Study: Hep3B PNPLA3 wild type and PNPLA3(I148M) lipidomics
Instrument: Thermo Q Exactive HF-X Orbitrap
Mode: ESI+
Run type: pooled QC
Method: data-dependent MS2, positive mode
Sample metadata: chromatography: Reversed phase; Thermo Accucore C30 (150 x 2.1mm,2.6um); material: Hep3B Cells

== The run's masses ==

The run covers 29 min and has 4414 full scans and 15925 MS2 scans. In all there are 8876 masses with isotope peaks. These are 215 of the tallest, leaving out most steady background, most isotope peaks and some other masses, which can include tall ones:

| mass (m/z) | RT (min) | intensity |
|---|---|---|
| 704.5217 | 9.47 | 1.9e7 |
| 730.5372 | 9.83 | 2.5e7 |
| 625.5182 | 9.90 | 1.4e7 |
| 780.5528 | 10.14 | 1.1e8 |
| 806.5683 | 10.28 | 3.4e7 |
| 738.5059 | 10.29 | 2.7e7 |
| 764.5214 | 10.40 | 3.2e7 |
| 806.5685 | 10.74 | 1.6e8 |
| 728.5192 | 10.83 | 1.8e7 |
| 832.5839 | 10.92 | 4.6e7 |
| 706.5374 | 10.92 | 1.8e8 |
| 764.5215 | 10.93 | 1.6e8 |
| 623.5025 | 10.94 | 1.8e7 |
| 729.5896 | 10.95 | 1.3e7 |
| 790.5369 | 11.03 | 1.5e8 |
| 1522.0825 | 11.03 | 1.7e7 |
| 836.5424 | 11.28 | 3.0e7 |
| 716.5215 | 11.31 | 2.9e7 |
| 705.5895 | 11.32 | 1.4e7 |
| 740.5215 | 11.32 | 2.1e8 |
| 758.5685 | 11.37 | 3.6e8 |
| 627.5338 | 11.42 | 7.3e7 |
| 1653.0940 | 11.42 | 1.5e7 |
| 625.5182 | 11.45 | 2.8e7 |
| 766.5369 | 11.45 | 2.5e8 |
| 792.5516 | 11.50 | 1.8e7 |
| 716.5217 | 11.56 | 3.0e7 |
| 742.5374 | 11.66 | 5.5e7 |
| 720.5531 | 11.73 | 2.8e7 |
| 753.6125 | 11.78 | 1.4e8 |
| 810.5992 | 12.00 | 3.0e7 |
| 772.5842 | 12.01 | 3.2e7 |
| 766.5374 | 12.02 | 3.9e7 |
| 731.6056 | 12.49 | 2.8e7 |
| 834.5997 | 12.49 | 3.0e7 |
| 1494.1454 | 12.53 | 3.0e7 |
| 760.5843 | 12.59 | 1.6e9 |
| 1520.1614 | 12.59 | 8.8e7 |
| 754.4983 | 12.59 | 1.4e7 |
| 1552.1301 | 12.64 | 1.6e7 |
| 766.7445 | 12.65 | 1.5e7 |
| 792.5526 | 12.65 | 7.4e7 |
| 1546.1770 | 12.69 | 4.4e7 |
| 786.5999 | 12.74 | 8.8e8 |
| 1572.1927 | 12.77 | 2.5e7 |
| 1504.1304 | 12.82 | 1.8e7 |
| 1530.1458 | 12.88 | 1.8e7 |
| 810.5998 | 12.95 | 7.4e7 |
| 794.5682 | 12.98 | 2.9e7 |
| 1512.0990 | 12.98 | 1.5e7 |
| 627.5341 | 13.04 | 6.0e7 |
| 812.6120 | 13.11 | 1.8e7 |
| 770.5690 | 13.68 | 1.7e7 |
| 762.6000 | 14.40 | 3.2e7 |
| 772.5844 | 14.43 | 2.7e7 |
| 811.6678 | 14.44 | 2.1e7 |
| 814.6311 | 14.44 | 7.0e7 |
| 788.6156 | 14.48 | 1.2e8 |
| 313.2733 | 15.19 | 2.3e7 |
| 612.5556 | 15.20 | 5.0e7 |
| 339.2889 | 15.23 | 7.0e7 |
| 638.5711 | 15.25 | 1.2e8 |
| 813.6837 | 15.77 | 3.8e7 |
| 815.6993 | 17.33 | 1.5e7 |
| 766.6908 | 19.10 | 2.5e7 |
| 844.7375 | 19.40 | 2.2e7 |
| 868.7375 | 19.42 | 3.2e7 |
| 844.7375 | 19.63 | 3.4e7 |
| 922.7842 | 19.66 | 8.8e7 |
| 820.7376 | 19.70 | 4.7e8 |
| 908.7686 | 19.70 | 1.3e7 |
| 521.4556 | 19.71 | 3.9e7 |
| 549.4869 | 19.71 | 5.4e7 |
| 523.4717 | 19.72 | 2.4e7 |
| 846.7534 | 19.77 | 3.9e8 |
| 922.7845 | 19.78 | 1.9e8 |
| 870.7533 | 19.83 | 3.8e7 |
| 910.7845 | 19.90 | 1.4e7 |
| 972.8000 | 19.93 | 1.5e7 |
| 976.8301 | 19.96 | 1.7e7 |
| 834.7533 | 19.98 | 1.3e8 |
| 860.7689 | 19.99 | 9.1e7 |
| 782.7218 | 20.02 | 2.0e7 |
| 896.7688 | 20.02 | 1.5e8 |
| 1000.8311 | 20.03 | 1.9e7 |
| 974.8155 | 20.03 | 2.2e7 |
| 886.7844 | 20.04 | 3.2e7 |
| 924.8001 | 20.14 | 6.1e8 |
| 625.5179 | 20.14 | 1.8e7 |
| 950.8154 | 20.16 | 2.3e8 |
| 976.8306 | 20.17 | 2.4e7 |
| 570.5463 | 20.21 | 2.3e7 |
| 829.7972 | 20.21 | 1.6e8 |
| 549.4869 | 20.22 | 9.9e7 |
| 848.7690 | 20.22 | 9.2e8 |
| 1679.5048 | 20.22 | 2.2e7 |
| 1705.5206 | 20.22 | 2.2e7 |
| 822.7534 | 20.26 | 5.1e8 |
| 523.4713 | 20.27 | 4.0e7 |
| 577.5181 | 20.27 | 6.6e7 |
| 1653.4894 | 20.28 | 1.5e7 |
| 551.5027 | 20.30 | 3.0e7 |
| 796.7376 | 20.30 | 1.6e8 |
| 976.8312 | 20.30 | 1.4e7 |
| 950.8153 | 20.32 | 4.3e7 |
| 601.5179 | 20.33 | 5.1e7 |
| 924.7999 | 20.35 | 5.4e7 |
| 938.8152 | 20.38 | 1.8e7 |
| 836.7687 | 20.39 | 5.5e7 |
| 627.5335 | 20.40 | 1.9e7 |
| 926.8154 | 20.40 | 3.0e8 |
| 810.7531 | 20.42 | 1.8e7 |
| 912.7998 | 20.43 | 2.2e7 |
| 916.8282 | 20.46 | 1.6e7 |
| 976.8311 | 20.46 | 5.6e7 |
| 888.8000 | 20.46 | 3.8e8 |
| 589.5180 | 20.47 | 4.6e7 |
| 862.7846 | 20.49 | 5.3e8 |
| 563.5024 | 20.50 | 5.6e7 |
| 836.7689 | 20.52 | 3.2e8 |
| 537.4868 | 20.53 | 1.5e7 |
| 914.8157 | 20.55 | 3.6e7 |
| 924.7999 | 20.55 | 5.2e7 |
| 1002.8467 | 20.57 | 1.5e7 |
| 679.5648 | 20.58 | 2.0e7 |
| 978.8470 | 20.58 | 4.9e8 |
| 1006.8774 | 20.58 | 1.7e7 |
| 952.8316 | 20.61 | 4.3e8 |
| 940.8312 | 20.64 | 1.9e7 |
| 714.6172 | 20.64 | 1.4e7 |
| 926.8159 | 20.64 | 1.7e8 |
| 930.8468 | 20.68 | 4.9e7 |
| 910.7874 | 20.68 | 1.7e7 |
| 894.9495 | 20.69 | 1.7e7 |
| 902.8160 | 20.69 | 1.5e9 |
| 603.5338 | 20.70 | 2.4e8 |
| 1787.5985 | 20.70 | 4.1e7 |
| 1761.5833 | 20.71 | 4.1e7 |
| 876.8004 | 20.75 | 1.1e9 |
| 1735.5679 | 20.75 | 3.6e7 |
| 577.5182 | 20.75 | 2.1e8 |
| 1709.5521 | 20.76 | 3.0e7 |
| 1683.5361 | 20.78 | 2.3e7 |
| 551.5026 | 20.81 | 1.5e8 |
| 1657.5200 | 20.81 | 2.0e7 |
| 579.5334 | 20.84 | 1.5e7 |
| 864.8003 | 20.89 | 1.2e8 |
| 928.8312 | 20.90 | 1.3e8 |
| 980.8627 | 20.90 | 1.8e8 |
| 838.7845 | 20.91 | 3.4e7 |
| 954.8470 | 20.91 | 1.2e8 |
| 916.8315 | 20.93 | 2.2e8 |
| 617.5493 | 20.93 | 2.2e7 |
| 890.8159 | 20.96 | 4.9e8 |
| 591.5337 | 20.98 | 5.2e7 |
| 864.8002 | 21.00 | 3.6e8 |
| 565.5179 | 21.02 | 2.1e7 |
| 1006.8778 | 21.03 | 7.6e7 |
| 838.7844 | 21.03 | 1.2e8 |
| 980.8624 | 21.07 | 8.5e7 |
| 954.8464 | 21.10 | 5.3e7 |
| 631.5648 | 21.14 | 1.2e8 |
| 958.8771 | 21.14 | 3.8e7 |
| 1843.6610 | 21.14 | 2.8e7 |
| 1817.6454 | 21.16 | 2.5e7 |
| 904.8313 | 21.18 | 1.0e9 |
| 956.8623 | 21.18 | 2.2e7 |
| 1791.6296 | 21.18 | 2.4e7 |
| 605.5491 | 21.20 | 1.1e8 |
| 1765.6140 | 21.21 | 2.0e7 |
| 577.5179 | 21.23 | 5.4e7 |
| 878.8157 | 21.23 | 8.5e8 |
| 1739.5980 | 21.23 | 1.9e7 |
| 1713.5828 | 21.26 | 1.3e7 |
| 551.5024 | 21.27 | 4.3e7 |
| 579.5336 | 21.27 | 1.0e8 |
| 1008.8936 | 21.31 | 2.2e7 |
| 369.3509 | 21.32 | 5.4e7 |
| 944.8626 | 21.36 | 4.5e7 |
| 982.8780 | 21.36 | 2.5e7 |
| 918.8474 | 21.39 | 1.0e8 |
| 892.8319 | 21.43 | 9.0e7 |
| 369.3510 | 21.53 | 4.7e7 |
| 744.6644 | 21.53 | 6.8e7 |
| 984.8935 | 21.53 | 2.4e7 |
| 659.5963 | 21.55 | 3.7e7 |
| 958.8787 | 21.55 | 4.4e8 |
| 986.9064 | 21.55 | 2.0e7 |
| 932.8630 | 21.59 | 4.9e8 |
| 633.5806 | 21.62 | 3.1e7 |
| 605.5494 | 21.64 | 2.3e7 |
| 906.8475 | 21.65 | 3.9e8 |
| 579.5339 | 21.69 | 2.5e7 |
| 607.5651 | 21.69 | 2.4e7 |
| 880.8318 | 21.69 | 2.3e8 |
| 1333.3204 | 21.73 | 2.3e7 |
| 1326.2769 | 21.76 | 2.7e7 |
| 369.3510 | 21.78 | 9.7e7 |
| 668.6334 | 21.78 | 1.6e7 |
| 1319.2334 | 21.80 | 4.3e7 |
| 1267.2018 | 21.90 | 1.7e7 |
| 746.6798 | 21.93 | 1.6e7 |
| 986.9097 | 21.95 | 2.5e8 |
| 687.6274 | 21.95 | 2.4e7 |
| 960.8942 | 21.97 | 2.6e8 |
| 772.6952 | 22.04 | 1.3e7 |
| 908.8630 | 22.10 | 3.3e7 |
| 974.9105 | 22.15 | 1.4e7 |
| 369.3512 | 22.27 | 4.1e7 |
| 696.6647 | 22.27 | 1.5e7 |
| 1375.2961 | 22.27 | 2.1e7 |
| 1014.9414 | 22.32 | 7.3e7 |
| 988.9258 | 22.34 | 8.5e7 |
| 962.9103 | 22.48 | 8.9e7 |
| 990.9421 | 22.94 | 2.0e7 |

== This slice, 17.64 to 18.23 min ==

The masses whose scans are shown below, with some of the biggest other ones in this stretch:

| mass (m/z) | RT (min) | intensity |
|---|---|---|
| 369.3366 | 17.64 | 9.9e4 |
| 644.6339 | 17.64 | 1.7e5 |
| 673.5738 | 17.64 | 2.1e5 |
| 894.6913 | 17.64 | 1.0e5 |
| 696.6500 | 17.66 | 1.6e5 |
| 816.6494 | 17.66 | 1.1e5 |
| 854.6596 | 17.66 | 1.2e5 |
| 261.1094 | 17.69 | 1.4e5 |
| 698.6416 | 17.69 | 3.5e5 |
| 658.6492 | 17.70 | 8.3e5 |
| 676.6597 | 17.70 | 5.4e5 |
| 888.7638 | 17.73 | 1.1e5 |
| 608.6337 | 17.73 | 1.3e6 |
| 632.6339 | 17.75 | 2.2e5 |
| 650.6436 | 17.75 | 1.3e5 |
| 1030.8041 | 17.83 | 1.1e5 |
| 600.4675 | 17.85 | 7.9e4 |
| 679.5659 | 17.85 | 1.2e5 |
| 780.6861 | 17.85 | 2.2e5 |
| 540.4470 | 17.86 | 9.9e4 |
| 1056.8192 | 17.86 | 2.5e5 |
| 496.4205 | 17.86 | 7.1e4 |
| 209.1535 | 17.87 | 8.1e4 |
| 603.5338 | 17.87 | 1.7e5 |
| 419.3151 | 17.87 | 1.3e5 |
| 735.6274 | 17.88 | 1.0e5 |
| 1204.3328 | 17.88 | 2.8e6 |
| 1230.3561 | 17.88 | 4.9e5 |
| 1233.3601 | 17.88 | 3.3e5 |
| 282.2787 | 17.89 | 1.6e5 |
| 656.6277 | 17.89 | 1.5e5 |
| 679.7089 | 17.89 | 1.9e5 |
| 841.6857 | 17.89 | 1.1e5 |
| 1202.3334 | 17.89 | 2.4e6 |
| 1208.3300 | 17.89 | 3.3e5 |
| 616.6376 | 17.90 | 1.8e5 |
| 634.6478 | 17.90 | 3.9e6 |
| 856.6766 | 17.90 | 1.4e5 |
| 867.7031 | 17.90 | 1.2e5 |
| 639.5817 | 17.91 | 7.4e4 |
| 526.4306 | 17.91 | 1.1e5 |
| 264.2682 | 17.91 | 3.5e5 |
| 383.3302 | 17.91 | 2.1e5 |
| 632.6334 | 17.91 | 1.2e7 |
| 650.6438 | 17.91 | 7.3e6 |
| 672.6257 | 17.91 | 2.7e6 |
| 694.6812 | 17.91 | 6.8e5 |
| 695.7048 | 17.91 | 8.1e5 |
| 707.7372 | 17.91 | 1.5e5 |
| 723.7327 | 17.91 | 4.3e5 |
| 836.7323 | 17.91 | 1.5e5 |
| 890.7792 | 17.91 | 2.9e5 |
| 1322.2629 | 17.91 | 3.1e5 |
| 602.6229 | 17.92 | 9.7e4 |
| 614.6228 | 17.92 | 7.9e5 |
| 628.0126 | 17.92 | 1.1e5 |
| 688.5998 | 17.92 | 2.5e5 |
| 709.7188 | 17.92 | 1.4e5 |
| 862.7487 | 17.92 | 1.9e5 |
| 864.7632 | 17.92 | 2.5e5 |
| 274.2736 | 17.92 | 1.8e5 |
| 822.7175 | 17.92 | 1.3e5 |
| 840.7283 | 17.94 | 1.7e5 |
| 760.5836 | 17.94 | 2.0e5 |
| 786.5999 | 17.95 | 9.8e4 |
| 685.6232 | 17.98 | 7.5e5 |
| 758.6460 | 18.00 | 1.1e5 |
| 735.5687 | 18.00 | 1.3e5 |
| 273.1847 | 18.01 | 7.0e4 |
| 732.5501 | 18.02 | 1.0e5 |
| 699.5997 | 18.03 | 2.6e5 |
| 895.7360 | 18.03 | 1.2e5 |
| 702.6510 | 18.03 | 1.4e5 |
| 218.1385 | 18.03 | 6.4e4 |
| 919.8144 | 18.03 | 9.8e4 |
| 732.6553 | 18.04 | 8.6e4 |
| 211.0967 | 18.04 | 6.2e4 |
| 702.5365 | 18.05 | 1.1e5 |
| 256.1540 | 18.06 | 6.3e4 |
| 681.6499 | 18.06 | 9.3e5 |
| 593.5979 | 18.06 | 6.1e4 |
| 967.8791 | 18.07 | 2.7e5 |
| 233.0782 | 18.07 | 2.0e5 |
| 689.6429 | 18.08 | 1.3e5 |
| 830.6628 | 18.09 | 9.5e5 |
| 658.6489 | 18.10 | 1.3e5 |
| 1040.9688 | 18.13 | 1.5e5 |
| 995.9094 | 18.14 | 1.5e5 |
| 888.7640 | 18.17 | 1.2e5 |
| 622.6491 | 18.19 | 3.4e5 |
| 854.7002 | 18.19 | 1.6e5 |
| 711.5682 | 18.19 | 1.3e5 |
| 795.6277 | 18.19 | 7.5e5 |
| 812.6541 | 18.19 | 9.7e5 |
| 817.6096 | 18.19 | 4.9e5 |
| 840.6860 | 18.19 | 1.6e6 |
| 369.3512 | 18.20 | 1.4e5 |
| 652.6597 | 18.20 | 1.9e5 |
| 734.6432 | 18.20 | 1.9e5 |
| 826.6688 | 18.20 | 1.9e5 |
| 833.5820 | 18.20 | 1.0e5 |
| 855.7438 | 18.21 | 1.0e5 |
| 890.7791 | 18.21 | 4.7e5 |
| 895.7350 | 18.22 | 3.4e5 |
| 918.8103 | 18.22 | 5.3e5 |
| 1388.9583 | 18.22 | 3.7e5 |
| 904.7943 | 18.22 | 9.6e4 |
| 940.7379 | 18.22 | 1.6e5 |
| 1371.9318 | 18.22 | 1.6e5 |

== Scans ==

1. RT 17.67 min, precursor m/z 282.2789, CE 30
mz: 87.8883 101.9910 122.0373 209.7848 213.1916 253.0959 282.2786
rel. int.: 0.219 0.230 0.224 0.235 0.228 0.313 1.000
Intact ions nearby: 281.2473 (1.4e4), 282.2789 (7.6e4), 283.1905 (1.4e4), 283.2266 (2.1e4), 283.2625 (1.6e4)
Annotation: Best ion formula, uncertain: C18H36NO+. Some main peaks are unassigned, so the spectrum may be mixed.

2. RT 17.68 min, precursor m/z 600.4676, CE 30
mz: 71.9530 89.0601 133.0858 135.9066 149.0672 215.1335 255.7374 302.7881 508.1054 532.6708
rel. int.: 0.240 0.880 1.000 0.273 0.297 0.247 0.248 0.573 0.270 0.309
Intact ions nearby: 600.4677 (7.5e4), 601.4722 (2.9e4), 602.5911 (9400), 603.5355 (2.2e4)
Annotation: [M+NH4]+ of C30H62O10; a weak lead is Polidocanol, CCCCCCCCCCCCOCCOCCOCCOCCOCCOCCOCCOCCOCCO or something close to it. Some main peaks are unassigned, so the spectrum may be mixed.

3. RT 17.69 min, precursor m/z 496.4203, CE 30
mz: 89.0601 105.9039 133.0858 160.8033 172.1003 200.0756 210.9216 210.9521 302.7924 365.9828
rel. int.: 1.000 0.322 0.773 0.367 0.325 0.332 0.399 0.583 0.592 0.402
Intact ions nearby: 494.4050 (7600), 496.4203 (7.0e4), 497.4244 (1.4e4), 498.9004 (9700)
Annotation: Best ion formula, uncertain: C26H58NO7+. Some main peaks are unassigned, so the spectrum may be mixed.

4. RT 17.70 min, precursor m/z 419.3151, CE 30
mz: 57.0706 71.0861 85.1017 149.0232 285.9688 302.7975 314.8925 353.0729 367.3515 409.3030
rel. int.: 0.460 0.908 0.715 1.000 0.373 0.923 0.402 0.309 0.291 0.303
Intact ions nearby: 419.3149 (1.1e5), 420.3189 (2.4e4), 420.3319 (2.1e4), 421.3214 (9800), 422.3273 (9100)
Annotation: Ion C26H43O4+, likely [M+H]+ of C26H42O4; structure open. Some main peaks are unassigned, so the spectrum may be mixed.

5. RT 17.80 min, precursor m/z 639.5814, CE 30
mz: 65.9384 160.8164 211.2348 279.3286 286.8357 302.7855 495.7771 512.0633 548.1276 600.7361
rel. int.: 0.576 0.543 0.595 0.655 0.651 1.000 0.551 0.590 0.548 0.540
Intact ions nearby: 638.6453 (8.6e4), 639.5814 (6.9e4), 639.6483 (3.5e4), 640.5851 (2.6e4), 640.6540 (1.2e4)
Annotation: Reads as inorganic or metal-containing ion.

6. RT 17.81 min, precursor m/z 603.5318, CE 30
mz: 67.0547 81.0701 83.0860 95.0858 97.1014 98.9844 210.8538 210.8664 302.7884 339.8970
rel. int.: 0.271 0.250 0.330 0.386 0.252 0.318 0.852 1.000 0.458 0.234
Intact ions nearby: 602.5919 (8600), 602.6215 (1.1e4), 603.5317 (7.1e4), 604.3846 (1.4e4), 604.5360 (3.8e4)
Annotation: Formula: undetermined. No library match.

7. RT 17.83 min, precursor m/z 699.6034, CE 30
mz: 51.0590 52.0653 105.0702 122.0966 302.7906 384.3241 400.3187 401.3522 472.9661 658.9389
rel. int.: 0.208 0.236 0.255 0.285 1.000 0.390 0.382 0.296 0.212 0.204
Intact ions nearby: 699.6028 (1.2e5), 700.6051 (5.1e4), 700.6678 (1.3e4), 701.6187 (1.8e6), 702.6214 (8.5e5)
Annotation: Formula: undetermined. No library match.

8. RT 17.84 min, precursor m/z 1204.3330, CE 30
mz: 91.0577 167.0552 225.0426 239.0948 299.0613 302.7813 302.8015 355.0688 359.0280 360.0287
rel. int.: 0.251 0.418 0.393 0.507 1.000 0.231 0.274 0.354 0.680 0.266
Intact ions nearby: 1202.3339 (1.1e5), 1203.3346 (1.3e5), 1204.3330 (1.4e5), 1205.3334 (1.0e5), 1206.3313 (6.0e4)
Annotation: Reads as siloxane background ion.

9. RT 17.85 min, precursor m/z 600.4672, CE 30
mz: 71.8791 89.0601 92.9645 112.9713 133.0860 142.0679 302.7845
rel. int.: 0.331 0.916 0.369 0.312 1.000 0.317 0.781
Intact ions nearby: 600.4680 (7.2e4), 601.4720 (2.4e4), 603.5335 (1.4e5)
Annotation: [M+NH4]+ of C30H62O10; a weak lead is Polidocanol, CCCCCCCCCCCCOCCOCCOCCOCCOCCOCCOCCOCCOCCO or something close to it. Some main peaks are unassigned, so the spectrum may be mixed.

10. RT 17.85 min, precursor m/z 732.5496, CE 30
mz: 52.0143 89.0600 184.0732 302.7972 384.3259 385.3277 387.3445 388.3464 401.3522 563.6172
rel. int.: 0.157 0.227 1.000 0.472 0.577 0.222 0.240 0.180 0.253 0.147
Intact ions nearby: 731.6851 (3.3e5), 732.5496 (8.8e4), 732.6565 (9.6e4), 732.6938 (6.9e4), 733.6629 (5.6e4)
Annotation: Formula: undetermined. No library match. The spectrum may be mixed.

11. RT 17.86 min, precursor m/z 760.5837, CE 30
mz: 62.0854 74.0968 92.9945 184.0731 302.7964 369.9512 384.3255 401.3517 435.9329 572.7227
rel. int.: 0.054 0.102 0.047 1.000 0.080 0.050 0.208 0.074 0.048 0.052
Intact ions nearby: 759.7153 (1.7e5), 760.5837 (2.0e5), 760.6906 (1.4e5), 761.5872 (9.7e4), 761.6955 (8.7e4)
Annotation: Fragments are those of a phosphatidylcholine. Mass fits PC 34:1, C42H82NO8P, as [M+H]+. Only the total of carbons and double bonds is known.
Peak formulas, by exact mass:
74.0968 C4H12N+
184.0731 C5H15NO4P+

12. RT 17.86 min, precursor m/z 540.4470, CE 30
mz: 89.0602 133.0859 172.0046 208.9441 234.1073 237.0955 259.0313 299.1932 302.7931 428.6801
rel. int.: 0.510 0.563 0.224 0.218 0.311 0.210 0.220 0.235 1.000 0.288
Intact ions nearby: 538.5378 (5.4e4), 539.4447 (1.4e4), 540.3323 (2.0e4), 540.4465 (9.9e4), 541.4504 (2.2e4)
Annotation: Formula: undetermined. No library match.

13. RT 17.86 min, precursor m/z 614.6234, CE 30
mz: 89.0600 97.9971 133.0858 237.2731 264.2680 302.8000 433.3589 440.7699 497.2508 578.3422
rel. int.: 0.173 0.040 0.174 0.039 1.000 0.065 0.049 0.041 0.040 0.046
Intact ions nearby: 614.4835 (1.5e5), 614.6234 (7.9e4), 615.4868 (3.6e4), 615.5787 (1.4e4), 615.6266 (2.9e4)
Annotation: Best ion formula, uncertain: C42H80NO+. This ion alone may not settle the call. The spectrum may be mixed.

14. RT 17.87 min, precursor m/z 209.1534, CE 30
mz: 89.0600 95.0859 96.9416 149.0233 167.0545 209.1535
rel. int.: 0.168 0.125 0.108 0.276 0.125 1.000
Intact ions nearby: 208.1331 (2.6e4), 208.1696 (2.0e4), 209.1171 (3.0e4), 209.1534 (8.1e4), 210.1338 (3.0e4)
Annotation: Best ion formula, uncertain: C13H21O2+.

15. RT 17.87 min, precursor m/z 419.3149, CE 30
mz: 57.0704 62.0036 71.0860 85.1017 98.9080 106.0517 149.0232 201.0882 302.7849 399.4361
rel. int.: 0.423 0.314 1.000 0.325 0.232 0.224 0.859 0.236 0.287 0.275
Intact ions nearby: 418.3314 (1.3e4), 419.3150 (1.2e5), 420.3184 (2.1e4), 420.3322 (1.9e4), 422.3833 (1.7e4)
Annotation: Ion C26H43O4+, likely [M+H]+ of C26H42O4; structure open. Class: Benzene and substituted derivatives. This scan alone may not settle the call.
Structure candidates for C26H42O4 [M+H]+, most likely first:
Maxacalcitol, C=C1C(=CC=C2CCCC3(C)C2CCC3C(C)OCCC(C)(C)O)CC(O)CC1O (0.27)
Octyl decyl phthalate, CCCCCCCCCCOC(=O)c1ccccc1C(=O)OCCCCCCCC (0.09)
Diisononyl phthalate, CC(C)CCCCCCOC(=O)c1ccccc1C(=O)OCCCCCCC(C)C (0.07)
Dinonyl phthalate, CCCCCCCCCOC(=O)c1ccccc1C(=O)OCCCCCCCCC (0.03)
not listed (0.54)
Peak formulas, by exact mass:
57.0704 C4H9+
71.0860 C5H11+
85.1017 C6H13+
149.0232 C8H5O3+

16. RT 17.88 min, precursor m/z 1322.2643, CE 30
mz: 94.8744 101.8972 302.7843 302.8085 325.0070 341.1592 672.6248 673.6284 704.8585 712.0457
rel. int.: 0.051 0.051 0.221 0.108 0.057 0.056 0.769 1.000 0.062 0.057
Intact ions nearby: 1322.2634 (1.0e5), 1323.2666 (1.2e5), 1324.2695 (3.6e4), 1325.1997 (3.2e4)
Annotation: Best ion formula, uncertain: C84H166N2NaO6+. This ion alone may not settle the call. Some main peaks are unassigned, so the spectrum may be mixed.

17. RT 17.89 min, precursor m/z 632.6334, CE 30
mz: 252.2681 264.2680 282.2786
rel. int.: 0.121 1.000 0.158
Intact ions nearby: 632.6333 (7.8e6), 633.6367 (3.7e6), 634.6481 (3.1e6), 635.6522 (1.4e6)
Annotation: Cer 18:1;O2/24:0, C42H83NO3, [M+H-H2O]+; ceramide by its class-specific fragments.

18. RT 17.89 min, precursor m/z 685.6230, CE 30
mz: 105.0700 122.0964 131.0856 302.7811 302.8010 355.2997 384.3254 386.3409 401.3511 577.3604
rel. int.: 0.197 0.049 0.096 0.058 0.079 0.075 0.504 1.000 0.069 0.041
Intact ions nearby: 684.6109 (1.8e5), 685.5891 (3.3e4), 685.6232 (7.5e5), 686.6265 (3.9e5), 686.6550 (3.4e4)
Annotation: Best ion formula, uncertain: C44H81N2O3+.

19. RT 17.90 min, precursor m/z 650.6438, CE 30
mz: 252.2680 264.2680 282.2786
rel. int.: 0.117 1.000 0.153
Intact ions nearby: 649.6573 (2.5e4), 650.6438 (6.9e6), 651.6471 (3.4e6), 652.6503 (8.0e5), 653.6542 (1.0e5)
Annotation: Fragments are those of a ceramide. Mass fits Cer 18:1;O2/24:0, C42H83NO3, as [M+H]+.

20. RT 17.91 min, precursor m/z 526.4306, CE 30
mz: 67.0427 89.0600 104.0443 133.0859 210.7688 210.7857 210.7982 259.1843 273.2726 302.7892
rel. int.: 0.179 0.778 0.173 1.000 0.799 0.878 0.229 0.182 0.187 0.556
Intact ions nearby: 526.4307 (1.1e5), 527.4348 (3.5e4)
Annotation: Formula: undetermined. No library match.

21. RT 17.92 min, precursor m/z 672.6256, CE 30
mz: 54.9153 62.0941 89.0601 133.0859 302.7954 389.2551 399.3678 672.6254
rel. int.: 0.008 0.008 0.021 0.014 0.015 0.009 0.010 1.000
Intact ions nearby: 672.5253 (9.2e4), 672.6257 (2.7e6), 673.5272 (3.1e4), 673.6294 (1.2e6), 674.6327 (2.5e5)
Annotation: Comes out with scan 19, and the two masses fit one molecule, C42H83NO3, as [M+H]+ there and [M+Na]+ here. The ion is then C42H83NNaO3+.

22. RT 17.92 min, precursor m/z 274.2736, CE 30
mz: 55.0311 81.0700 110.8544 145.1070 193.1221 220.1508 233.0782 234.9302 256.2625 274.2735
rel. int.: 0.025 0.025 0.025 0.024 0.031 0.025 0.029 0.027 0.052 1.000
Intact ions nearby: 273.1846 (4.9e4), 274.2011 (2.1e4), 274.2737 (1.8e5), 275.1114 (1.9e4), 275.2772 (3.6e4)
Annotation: Best ion formula, uncertain: C16H36NO2+. This scan alone may not settle the call.

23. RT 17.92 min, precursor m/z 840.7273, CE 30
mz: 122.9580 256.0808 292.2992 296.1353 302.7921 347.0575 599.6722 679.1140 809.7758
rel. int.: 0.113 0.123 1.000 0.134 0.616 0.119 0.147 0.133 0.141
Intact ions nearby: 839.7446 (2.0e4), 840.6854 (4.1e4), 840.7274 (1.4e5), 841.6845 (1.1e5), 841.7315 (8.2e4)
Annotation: Best ion formula, uncertain: C50H98NO8+.

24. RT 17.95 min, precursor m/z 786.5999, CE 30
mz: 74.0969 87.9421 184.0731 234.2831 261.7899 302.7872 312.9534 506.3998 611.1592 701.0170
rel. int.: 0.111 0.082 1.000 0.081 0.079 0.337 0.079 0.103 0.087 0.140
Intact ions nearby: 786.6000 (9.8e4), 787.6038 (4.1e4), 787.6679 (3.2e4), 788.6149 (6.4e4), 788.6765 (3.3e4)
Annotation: PC 36:2, C44H84NO8P, [M+H]+; phosphatidylcholine by its class-specific fragments. Only the total of carbons and double bonds is known.
Peak formulas, by exact mass:
74.0969 C4H12N+
184.0731 C5H15NO4P+

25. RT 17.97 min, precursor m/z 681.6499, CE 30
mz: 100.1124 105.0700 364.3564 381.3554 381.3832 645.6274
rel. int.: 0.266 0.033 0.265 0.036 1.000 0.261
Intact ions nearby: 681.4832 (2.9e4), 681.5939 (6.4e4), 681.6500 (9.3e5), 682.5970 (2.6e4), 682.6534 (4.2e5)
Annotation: Ion formula C42H85N2O4+; adduct and structure open.

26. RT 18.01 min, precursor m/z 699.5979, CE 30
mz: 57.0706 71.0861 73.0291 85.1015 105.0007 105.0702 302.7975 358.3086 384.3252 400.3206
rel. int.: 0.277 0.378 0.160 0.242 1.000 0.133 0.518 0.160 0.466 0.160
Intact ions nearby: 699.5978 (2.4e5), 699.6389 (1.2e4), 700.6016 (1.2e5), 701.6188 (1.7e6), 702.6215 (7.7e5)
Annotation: Formula: undetermined. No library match.

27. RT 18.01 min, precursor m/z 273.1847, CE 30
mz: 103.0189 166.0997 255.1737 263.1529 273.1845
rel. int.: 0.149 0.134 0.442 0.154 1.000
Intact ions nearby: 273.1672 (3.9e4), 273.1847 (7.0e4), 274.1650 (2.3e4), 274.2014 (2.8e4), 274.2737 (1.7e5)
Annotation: Ion formula C18H25O2+; adduct and structure open.

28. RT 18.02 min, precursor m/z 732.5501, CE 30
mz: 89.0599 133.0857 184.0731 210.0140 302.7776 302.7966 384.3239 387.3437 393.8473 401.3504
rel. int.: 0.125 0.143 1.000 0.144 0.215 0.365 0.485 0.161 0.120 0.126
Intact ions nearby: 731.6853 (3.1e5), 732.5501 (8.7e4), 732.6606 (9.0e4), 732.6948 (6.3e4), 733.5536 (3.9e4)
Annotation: Formula: undetermined. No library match. The spectrum may be mixed.

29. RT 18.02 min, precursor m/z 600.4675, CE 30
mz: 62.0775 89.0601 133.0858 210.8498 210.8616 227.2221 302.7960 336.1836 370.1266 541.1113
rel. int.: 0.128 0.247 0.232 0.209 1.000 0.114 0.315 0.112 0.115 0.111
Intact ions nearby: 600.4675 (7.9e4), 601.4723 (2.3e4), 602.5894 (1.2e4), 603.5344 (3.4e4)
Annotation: Ion formula C30H66NO10+; adduct and structure open. Some main peaks are unassigned, so the spectrum may be mixed.

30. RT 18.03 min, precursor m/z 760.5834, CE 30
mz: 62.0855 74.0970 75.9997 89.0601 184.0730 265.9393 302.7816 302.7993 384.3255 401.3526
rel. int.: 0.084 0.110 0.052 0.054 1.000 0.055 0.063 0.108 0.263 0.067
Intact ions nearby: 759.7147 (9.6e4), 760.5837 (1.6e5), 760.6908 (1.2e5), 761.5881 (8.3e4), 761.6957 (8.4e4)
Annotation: Ion formula C42H83NO8P+; adduct and structure open. Class: Glycerophospholipids.
Peak formulas, by exact mass:
74.0970 C4H12N+
184.0730 C5H15NO4P+

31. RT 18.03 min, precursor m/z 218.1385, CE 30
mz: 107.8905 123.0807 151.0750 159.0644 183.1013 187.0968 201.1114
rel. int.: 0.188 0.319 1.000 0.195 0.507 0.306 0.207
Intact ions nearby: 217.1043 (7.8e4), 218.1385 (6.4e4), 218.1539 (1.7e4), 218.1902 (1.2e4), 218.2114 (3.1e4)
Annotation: Ion C10H20NO4+, likely [M+NH4]+ of C10H16O4; structure open.
Structure candidates for C10H16O4 [M+NH4]+, most likely first:
methyl 5-(5-oxooxolan-2-yl)pentanoate, COC(=O)CCCCC1CCC(=O)O1 (0.08)
methyl 4-[(3R,5R)-5-methyl-2-oxooxolan-3-yl]butanoate, COC(=O)CCCC1CC(C)OC1=O (0.07)
methyl 3-(2,2-dimethyl-5-oxooxolan-3-yl)propanoate, COC(=O)CCC1CC(=O)OC1(C)C (0.06)
not listed (0.79)
Peak formulas, by exact mass:
123.0807 C8H11O+
151.0750 C9H11O2+
183.1013 C10H15O3+ (H2O + NH3 lost)
187.0968 C9H15O4+ (CH5N lost)

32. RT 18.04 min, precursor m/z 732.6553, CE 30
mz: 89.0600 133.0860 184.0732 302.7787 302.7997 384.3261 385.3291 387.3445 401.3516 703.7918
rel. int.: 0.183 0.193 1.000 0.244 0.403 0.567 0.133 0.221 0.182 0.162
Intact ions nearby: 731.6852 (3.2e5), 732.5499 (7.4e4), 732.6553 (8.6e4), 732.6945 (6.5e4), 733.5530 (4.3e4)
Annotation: Formula: undetermined. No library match. The spectrum may be mixed.

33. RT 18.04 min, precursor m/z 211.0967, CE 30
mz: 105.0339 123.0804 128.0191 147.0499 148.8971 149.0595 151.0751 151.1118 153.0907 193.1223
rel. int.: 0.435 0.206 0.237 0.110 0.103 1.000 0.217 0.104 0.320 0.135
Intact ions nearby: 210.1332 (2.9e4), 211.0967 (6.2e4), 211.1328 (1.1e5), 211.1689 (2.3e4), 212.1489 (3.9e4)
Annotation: Best ion formula, uncertain: C11H15O4+. The call may need more than this one scan. The spectrum may be mixed.
Structure candidates for C11H14O4 [M+H]+, most likely first:
2-(2-Hydroxyethoxy)ethyl benzoate, O=C(OCCOCCO)c1ccccc1 (0.50)
not listed (0.50)
Peak formulas, by exact mass:
105.0339 C7H5O+
123.0804 C8H11O+ (C3H4O3 lost)
149.0595 C9H9O2+ (C2H6O2 lost)
151.0751 C9H11O2+ (C2H4O2 lost)
153.0907 C9H13O2+ (C2H2O2 lost)

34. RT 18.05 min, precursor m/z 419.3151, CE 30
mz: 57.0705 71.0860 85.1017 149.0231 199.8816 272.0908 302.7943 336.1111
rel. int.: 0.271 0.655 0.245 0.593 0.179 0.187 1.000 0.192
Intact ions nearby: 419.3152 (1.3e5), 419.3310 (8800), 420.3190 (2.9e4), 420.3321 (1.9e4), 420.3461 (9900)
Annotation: Ion C26H43O4+, likely [M+H]+ of C26H42O4; structure open. Class: Benzene and substituted derivatives.
Peak formulas, by exact mass:
57.0705 C4H9+
71.0860 C5H11+
85.1017 C6H13+
149.0231 C8H5O3+

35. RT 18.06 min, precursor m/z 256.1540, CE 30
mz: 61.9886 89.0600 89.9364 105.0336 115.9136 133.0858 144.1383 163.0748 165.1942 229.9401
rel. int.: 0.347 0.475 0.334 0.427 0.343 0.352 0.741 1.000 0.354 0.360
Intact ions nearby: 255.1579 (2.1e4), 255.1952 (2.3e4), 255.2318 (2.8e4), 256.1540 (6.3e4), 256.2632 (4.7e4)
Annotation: Ion formula C13H22NO4+; adduct and structure open. This ion alone may not settle the call.
Peak formulas, by exact mass:
89.0600 C4H9O2+
105.0336 C7H5O+
133.0858 C6H13O3+
163.0748 C10H11O2+

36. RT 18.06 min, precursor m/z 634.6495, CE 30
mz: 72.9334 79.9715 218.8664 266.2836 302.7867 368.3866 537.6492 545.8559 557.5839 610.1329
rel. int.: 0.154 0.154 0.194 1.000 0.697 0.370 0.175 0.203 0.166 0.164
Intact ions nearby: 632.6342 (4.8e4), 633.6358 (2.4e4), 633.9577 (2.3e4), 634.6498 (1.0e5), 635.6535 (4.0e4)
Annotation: Best ion formula, uncertain: C42H84NO2+. Some main peaks are unassigned, so the spectrum may be mixed.

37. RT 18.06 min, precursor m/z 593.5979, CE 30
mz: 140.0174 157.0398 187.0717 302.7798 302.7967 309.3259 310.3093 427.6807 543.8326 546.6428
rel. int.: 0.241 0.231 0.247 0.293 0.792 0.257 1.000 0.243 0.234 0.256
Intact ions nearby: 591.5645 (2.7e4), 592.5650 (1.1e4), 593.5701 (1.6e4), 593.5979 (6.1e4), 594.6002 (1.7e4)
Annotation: Best ion formula, uncertain: C38H77N2O2+. Some main peaks are unassigned, so the spectrum may be mixed.

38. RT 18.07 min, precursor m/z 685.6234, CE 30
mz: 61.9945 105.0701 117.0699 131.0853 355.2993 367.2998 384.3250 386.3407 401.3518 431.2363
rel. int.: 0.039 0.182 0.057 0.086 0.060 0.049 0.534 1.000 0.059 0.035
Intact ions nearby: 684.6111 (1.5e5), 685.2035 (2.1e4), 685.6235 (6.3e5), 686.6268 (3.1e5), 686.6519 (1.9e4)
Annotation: Formula: undetermined. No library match.

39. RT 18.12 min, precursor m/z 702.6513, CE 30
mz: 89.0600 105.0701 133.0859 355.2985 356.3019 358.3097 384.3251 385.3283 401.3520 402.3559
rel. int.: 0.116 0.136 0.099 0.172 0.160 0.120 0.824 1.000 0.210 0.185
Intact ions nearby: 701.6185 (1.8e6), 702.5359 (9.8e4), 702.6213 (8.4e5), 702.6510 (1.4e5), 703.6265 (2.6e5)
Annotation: Formula: undetermined. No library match. The spectrum may be mixed.

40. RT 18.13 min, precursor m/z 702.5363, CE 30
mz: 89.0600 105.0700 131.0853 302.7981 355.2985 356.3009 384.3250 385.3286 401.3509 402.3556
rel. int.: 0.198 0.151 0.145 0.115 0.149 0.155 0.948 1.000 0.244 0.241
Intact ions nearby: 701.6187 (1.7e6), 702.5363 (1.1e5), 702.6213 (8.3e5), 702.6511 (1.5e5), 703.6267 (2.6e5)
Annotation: Formula: undetermined. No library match. The spectrum may be mixed.

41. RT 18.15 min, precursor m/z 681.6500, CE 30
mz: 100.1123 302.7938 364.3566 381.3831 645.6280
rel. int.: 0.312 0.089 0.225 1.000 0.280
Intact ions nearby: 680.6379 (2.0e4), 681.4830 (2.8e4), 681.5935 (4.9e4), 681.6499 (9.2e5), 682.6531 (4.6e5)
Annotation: Ion formula C42H85N2O4+; adduct and structure open.

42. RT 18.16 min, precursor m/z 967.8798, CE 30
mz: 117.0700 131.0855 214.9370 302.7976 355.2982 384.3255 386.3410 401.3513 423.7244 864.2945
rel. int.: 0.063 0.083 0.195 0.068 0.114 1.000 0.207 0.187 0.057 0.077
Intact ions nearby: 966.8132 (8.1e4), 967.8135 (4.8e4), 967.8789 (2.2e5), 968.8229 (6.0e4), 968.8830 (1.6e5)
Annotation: Formula: undetermined. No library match.

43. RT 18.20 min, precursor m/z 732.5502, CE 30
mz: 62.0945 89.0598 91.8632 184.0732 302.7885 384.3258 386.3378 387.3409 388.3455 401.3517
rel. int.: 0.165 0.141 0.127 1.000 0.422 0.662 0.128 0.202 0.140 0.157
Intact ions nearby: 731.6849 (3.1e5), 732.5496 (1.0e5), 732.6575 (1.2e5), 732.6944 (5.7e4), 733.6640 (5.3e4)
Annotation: Formula: undetermined. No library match. The spectrum may be mixed.

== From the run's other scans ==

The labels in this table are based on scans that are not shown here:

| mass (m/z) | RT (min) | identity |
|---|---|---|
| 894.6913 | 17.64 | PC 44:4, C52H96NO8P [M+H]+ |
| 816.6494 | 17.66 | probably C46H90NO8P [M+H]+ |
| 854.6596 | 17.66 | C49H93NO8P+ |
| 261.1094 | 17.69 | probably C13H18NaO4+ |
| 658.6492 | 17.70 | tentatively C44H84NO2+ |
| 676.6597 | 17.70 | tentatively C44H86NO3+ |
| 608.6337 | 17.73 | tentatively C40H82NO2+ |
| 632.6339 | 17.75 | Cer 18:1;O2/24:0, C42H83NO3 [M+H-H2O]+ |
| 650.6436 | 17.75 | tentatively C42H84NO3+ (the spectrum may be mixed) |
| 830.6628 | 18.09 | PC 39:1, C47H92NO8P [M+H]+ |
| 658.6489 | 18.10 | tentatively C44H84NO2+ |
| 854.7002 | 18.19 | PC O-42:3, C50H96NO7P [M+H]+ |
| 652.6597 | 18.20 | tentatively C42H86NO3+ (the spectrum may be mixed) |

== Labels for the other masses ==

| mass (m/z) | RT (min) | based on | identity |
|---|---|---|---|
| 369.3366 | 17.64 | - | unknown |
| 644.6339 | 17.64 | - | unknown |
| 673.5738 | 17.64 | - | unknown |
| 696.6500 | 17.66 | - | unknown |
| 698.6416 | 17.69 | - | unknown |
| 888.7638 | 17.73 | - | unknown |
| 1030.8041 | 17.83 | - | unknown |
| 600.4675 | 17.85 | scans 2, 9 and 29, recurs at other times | tentatively Polidocanol or an isomer, C30H62O10 [M+NH4]+ (the spectrum may be mixed), usually a lab contaminant (perhaps background, or a peak's tail) |
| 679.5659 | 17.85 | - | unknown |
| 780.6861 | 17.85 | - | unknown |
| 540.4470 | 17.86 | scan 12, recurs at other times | unknown (perhaps background, or a peak's tail) |
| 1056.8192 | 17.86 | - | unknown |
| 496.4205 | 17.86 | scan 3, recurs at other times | tentatively C26H58NO7+ (the spectrum may be mixed) (perhaps background, or a peak's tail) |
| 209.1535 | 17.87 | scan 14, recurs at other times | tentatively C13H21O2+ (perhaps background, or a peak's tail) |
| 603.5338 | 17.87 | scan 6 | unknown |
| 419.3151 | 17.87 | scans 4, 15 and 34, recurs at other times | probably C26H42O4 [M+H]+ (the spectrum may be mixed) (perhaps background, or a peak's tail) |
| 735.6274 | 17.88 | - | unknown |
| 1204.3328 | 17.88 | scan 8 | probably a siloxane background ion |
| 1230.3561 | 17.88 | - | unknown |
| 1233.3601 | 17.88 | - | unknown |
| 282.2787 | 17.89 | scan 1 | tentatively C18H36NO+ (the spectrum may be mixed) |
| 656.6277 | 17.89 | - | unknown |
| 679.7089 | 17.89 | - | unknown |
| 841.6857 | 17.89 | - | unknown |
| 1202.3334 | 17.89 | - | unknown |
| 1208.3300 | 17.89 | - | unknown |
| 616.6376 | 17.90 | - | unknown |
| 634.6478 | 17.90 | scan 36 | tentatively C42H84NO2+ (the spectrum may be mixed) |
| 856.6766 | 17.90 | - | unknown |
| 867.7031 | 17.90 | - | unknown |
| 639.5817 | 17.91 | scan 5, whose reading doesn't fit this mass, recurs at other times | unknown (perhaps background, or a peak's tail) |
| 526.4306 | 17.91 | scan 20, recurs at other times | unknown (perhaps background, or a peak's tail) |
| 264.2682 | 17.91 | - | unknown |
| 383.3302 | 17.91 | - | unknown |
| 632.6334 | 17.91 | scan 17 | Cer 18:1;O2/24:0, C42H83NO3 [M+H-H2O]+ |
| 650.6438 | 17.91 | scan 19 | Cer 18:1;O2/24:0, C42H83NO3 [M+H]+ |
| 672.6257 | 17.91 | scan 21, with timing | probably [M+Na]+ of the molecule that gives 650.6438 (Cer 18:1;O2/24:0) |
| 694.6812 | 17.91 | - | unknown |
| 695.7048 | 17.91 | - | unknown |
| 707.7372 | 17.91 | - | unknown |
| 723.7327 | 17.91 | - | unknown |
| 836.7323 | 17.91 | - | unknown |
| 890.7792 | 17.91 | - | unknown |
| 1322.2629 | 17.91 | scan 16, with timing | probably [2M+Na]+ of the molecule that gives 650.6438 (Cer 18:1;O2/24:0) |
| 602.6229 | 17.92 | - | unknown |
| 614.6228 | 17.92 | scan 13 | tentatively C42H80NO+ (the spectrum may be mixed) |
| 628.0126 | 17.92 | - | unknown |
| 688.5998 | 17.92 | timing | probably [M+K]+ of the molecule that gives 650.6438 (Cer 18:1;O2/24:0) |
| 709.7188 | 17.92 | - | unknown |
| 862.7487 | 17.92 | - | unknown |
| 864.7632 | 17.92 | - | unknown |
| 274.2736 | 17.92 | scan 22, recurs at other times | tentatively C16H36NO2+ (perhaps background, or a peak's tail) |
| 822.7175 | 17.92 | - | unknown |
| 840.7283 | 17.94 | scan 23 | tentatively C50H98NO8+ |
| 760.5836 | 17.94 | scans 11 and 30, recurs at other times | PC 34:1, C42H82NO8P [M+H]+ (perhaps background, or a peak's tail) |
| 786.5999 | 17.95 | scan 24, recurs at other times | PC 36:2, C44H84NO8P [M+H]+ (perhaps background, or a peak's tail) |
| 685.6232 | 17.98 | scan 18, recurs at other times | tentatively C44H81N2O3+ (perhaps background, or a peak's tail) |
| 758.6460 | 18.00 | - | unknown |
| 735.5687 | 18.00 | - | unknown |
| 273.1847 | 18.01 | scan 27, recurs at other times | probably C18H25O2+ (perhaps background, or a peak's tail) |
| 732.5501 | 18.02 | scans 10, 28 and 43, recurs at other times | unknown (perhaps background, or a peak's tail) |
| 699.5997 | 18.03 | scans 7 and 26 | unknown |
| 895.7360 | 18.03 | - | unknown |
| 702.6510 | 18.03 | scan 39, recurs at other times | unknown (perhaps background, or a peak's tail) |
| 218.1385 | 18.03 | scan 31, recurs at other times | probably C10H16O4 [M+NH4]+ (perhaps background, or a peak's tail) |
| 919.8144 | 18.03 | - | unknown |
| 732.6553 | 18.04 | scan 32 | unknown |
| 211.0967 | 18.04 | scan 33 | tentatively C11H15O4+ (the spectrum may be mixed) |
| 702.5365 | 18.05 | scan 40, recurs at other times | unknown (perhaps background, or a peak's tail) |
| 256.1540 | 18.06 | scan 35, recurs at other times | probably C13H22NO4+ (perhaps background, or a peak's tail) |
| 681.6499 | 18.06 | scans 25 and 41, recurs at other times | probably C42H85N2O4+ (perhaps background, or a peak's tail) |
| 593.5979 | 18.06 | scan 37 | tentatively C38H77N2O2+ (the spectrum may be mixed) |
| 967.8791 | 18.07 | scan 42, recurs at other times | unknown (perhaps background, or a peak's tail) |
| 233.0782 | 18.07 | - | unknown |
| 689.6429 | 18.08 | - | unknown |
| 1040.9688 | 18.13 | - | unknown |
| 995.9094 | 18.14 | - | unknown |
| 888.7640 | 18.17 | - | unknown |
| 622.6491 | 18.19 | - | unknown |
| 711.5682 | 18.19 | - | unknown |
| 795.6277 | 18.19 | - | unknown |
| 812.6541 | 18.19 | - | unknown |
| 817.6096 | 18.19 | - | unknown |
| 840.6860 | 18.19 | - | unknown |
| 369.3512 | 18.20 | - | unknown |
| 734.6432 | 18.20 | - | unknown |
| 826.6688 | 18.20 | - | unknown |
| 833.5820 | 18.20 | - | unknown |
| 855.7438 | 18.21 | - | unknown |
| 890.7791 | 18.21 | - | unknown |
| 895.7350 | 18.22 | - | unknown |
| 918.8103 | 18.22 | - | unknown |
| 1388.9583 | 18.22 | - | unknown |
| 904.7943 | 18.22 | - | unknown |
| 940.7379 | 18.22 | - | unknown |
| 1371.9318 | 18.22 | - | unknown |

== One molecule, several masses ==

- At 17.91 min, 4 masses probably come from one molecule, Cer 18:1;O2/24:0 (C42H83NO3): 650.6438 [M+H]+, 672.6257 [M+Na]+, 688.5998 [M+K]+ and 1322.2629 [2M+Na]+.